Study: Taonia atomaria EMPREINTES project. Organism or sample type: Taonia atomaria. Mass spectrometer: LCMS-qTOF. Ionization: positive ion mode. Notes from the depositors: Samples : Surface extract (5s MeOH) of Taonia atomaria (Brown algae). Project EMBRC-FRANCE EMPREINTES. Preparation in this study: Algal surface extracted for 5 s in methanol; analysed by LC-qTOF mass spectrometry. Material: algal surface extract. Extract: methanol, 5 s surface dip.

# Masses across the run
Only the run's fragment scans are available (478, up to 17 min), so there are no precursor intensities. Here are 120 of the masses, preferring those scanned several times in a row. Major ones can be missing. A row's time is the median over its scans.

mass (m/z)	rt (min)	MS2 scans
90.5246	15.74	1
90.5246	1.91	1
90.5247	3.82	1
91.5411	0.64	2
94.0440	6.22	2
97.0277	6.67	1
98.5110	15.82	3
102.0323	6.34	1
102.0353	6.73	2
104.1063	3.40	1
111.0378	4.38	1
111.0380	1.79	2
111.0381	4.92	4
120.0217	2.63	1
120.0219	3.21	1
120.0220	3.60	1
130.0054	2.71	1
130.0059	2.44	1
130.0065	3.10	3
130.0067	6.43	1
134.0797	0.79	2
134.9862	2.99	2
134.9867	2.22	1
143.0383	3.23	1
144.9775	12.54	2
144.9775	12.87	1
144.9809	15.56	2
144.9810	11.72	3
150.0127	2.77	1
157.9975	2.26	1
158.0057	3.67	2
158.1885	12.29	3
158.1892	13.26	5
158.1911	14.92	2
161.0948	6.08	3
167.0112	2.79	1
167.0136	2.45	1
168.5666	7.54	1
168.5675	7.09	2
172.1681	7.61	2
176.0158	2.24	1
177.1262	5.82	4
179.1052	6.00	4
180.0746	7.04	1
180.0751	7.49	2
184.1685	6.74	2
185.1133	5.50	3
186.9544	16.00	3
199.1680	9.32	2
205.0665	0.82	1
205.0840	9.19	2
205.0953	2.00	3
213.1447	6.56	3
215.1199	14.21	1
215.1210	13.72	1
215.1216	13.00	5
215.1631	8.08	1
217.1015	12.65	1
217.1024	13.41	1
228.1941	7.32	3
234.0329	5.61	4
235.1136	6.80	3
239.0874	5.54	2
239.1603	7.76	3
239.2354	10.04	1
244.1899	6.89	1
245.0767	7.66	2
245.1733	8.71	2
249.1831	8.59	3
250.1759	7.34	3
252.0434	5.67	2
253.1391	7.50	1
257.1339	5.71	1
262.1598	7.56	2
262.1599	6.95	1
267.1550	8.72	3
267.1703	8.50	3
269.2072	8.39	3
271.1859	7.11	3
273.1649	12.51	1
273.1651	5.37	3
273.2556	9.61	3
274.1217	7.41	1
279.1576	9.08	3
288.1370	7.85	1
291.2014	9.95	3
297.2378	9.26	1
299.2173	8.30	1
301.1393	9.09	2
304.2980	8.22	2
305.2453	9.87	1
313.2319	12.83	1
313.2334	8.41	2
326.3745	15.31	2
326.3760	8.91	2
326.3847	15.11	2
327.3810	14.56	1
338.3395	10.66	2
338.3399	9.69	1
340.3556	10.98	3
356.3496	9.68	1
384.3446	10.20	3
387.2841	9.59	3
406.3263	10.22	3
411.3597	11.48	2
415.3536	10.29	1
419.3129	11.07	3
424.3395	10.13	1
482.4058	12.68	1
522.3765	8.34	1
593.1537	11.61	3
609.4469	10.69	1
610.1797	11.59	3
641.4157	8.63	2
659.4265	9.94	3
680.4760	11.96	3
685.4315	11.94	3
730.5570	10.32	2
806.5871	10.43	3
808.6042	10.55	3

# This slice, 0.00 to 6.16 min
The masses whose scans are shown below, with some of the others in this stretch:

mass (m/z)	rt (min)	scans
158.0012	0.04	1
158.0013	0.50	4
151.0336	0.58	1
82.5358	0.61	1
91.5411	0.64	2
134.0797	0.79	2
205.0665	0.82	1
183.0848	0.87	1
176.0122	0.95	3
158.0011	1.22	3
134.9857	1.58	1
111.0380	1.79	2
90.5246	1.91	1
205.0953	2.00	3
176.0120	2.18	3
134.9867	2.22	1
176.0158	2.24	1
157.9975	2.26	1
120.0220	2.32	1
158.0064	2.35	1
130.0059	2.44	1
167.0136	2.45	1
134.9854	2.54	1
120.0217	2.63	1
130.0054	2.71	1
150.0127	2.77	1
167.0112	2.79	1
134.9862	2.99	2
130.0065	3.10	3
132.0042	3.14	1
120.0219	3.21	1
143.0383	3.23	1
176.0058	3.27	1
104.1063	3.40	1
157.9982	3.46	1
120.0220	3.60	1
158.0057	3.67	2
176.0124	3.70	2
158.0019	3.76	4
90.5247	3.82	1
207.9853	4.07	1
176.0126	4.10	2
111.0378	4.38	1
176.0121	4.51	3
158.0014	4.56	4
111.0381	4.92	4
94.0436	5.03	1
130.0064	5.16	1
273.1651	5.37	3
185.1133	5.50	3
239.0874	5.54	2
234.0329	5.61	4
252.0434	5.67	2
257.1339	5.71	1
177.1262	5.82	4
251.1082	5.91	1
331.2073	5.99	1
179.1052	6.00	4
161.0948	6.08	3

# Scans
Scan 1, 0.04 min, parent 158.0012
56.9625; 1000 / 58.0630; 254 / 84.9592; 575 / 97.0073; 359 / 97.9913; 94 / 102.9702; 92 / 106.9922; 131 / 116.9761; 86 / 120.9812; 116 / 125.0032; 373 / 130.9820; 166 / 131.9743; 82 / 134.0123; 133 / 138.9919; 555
Probably not a sample metabolite as such: calcium adduct ion, CaC6H7ONa+. (p = 0.85)

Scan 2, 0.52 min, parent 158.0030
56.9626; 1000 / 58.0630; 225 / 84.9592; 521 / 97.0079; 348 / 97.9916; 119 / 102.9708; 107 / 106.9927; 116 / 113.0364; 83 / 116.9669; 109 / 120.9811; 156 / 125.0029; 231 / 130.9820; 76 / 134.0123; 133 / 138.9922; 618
Probably not a sample metabolite as such: calcium adduct ion, CaC8H6O+. (p = 0.54)

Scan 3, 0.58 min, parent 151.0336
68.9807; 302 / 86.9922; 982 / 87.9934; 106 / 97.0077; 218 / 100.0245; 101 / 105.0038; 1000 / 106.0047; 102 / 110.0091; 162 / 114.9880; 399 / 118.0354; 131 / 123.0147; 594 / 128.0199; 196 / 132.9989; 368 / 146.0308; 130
Probably not a sample metabolite as such: magnesium adduct ion, MgC5H7N2O2+. This scan alone may not settle the call. (p = 0.59)

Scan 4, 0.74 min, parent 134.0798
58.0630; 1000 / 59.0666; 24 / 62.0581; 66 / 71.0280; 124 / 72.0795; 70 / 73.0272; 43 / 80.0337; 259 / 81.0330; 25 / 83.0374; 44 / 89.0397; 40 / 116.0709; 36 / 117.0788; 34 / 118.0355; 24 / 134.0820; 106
Ion formula C5H12NO3+; adduct and structure open. Much of the strong signal is not assigned to this ion.

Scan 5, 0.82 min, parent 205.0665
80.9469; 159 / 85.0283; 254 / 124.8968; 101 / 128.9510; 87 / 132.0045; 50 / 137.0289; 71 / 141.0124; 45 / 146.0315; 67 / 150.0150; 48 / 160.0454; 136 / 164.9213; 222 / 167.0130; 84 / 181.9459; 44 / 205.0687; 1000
Ion formula C6H14NaO6+; adduct and structure open. This scan alone may not settle the call.

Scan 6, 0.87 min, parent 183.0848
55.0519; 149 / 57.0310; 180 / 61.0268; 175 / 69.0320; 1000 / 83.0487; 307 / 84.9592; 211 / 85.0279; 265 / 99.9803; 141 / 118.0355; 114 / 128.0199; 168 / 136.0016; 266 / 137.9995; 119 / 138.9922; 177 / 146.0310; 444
Ion formula C6H15O6+; adduct and structure open. Much of the strong signal is not assigned to this ion.

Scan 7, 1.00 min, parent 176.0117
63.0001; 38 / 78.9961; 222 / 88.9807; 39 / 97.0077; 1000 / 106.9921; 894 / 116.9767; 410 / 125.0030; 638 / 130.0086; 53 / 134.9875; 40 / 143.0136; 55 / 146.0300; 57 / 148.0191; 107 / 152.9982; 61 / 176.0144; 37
Level 4: C4H5N3O3S | [M+H]+.
Peak assignments:
- 116.9767 C2HN2O2S+ (loss of C2H5NO)
- 176.0144 C4H6N3O3S+ (precursor)

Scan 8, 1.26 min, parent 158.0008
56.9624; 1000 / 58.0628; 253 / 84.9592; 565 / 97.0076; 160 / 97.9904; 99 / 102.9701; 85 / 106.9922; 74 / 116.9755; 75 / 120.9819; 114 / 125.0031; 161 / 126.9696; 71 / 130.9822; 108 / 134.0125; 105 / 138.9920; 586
Probably not a sample metabolite as such: calcium adduct ion, CaC4H5N3Na+. (p = 0.60)

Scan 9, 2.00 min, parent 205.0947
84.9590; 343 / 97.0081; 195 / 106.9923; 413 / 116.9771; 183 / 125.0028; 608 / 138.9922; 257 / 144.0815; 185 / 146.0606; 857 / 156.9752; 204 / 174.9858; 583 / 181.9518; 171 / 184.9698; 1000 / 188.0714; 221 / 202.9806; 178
Ion formula C11H13N2O2+; adduct and structure open. Much of the strong signal is not assigned to this ion.

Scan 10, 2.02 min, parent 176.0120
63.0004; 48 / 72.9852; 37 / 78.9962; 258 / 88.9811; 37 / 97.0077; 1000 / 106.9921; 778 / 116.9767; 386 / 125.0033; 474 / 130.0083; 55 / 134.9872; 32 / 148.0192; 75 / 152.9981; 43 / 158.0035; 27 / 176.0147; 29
Formula candidates: C4H6N3O3S+, score 0.81. Top candidate: [M+H]+ of C4H5N3O3S. Assuming C4H6N3O3S+: peaks explained: 130.0083 C3H4N3OS+, 116.9767 C2HN2O2S+. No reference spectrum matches.

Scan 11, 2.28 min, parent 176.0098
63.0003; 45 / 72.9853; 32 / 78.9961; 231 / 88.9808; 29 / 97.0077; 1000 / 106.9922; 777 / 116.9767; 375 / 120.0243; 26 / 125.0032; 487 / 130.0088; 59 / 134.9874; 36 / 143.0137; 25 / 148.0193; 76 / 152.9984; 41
Formula candidates: C5H7NO4P+, score 0.09. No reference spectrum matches.

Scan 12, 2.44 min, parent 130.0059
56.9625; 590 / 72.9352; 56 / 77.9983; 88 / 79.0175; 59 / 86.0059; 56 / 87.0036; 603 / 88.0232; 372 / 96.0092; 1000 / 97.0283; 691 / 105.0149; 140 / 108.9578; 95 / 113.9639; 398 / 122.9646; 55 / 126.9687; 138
Small ions: 79.0175 C5H3O+. No confident formula. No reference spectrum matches.

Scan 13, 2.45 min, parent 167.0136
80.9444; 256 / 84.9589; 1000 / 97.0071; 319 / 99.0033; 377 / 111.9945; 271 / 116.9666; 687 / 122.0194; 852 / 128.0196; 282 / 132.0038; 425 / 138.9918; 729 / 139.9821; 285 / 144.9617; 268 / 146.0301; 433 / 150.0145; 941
No confident formula. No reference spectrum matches.

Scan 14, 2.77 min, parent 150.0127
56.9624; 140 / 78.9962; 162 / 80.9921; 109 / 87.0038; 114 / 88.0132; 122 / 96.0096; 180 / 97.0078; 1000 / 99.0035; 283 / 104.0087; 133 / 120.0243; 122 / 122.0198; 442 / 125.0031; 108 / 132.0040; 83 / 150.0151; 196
Losses from the precursor: CO to 122.0198, CH2O2 to 104.0087. No confident formula. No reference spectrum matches.

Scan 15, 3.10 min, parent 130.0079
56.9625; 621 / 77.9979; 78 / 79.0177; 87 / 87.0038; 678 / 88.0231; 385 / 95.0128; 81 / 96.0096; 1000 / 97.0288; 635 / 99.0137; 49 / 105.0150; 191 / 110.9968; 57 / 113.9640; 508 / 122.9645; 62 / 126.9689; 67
Losses from the precursor: HNCO to 87.0038. No confident formula. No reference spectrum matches.

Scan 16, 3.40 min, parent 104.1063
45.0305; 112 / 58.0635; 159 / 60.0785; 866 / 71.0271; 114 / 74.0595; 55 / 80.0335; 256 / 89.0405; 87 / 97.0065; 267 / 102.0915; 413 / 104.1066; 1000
Ion formula C5H14NO+; adduct and structure open. Much of the strong signal is not assigned to this ion.

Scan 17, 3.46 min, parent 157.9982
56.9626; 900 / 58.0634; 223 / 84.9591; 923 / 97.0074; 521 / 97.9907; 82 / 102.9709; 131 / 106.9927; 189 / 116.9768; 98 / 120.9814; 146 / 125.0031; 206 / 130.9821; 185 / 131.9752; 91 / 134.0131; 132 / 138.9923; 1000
Probably not a sample metabolite as such: calcium adduct ion, CaC4H5N3Na+. (p = 0.60)

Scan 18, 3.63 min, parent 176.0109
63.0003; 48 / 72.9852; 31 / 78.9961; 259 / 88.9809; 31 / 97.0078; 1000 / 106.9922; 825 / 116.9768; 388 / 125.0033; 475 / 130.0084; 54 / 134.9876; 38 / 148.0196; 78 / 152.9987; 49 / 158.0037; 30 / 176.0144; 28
Formula candidates: C4H6N3O3S+, score 0.58. Top candidate: [M+H]+ of C4H5N3O3S. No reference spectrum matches.

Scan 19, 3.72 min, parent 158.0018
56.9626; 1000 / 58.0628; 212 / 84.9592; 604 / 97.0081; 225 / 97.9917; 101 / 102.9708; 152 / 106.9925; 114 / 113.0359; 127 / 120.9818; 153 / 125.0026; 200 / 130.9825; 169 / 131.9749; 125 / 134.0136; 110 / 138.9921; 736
Probably not a sample metabolite as such: calcium adduct ion, CaC6H7ONa+. This scan alone may not settle the call. (p = 0.61)

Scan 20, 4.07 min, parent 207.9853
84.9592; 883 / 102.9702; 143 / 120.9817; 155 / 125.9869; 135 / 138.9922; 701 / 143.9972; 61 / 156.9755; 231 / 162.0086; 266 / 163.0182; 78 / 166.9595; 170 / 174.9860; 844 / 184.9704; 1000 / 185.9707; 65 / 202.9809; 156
Likely inorganic or metal-containing ion. (p = 0.80)

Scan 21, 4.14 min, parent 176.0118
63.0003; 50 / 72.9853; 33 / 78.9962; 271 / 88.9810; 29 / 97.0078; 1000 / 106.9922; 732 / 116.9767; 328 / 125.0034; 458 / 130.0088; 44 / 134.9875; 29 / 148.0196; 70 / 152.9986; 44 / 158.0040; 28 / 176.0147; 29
Ion C4H6N3O3S+; neutral C4H5N3O3S, RDBE 4; structure open.

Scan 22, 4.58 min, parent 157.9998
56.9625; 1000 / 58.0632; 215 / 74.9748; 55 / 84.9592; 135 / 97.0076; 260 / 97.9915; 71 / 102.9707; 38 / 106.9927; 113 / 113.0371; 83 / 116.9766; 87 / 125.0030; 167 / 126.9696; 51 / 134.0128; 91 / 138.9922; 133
Probably not a sample metabolite as such: calcium adduct ion, CaC4H5N3Na+. (p = 0.60)

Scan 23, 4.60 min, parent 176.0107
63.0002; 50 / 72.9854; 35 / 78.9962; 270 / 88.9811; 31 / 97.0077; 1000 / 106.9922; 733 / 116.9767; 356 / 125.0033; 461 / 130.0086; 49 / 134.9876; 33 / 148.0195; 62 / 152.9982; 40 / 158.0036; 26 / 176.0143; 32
Formula candidates: C4H6N3O3S+, score 0.70. Top candidate: [M+H]+ of C4H5N3O3S. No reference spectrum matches.

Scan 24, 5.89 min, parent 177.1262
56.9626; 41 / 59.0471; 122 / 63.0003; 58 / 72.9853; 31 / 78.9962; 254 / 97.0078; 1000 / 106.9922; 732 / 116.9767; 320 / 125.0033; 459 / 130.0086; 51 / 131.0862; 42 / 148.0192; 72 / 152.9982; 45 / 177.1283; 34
Tentative composition C12H17O+. This spectrum alone may not be enough to confirm it. Much of the strong signal is not assigned to this ion.

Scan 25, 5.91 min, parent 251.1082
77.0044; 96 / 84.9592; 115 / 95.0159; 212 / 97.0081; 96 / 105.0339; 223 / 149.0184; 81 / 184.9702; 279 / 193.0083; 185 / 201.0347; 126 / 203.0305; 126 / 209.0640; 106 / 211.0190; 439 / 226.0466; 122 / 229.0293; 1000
Likely metal adduct ion. (p = 0.62)

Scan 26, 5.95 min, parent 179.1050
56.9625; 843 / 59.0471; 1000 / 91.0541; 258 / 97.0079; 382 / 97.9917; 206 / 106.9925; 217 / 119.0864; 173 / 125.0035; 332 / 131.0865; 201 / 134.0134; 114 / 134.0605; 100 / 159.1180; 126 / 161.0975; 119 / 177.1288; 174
Likely formula C11H14O2 ([M+H]+, ion C11H15O2+). Much of the strong signal is not assigned to this ion.

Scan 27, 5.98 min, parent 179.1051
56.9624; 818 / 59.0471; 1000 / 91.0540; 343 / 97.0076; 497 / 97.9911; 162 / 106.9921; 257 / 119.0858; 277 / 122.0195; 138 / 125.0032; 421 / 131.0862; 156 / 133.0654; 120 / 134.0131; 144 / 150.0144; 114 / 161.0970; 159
Likely formula C11H14O2 ([M+H]+, ion C11H15O2+). Much of the strong signal is not assigned to this ion.

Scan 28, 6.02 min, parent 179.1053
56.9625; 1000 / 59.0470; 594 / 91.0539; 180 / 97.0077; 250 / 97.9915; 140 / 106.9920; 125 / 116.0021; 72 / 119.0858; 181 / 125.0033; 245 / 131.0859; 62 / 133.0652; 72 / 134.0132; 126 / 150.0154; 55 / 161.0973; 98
Likely formula C11H14O2 ([M+H]+, ion C11H15O2+). Much of the strong signal is not assigned to this ion.

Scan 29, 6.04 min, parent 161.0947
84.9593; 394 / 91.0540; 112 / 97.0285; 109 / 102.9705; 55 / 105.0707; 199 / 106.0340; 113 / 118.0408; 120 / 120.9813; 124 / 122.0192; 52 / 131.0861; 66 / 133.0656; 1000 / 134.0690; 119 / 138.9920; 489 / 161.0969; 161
Appears at about the same time as scan 26, and the two masses fit one molecule, C11H14O2, as [M+H]+ there and [M+H-H2O]+ here. That would make the ion C11H13O+.
Peak assignments:
- 91.0540 C7H7+ (loss of C4H6O)
- 105.0707 C8H9+ (loss of C3H4O)
- 131.0861 C10H11+ (loss of CH2O)
- 133.0656 C9H9O+ (loss of C2H4)
- 161.0969 C11H13O+ (precursor)

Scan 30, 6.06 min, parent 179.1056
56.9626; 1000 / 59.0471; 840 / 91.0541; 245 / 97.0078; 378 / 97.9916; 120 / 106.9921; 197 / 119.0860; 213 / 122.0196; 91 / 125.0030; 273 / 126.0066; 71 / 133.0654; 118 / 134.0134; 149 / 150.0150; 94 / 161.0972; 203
Likely formula C11H14O2 ([M+H]+, ion C11H15O2+). Much of the strong signal is not assigned to this ion.

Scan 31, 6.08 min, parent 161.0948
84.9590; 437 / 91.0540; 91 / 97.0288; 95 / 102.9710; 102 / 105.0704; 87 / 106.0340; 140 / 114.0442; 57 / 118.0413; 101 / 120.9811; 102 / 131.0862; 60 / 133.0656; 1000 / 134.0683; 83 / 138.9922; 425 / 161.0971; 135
Comes out with scan 26, and the two masses fit one molecule, C11H14O2, as [M+H]+ there and [M+H-H2O]+ here. The ion is then C11H13O+.

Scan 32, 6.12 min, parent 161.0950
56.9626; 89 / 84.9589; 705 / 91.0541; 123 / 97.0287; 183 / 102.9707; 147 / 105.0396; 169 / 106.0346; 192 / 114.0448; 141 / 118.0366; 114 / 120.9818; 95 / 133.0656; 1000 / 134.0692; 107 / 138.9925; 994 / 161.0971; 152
Appears at about the same time as scan 26, and the two masses fit one molecule, C11H14O2, as [M+H]+ there and [M+H-H2O]+ here. The ion is then C11H13O+.

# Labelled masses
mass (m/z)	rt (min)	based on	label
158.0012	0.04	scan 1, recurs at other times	probably a calcium adduct ion (perhaps background, or a peak's tail)
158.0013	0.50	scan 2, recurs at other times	probably a calcium adduct ion (perhaps background, or a peak's tail)
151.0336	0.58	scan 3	probably a magnesium adduct ion
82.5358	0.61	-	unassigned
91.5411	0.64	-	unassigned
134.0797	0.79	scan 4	probably C5H12NO3+ (the spectrum may be mixed)
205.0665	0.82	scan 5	probably C6H14NaO6+
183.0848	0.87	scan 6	probably C6H15O6+ (the spectrum may be mixed)
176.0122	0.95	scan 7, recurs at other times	probably C4H5N3O3S [M+H]+ (perhaps background, or a peak's tail)
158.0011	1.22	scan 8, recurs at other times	probably a calcium adduct ion (perhaps background, or a peak's tail)
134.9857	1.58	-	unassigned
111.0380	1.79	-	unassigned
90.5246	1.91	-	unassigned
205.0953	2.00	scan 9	probably C11H13N2O2+ (the spectrum may be mixed)
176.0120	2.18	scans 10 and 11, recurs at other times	unassigned (perhaps background, or a peak's tail)
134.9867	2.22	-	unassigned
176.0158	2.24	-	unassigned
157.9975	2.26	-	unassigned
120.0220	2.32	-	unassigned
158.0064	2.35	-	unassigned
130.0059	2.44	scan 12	unassigned
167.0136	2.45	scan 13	unassigned
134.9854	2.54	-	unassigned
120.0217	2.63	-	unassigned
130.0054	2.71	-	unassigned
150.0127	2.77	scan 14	unassigned
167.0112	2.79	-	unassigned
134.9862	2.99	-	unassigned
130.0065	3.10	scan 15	unassigned
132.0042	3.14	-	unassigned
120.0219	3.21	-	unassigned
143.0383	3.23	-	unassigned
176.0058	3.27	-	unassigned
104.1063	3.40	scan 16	probably C5H14NO+ (the spectrum may be mixed)
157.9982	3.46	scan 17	probably a calcium adduct ion
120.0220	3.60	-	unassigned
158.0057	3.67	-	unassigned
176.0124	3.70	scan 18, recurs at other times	unassigned (perhaps background, or a peak's tail)
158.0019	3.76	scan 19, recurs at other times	probably a calcium adduct ion (perhaps background, or a peak's tail)
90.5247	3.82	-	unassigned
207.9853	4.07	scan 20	probably an inorganic or metal-containing ion
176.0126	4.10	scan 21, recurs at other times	C4H6N3O3S+ (perhaps background, or a peak's tail)
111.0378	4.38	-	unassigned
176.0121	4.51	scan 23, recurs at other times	unassigned (perhaps background, or a peak's tail)
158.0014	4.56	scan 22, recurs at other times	probably a calcium adduct ion (perhaps background, or a peak's tail)
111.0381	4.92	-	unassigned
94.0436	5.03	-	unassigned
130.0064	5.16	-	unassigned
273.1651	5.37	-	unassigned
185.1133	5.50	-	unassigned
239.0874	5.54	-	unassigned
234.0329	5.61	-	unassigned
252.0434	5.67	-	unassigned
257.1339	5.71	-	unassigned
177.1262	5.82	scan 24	tentatively C12H17O+ (the spectrum may be mixed)
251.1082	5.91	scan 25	probably a metal adduct ion
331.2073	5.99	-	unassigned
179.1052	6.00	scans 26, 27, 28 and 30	probably C11H14O2 [M+H]+ (the spectrum may be mixed)
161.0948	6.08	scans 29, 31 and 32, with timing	probably [M+H-H2O]+ of the molecule that gives 179.1052 (C11H14O2)

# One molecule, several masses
- At 6.00 min, 2 masses probably come from one molecule, C11H14O2: 179.1052 [M+H]+ and 161.0948 [M+H-H2O]+.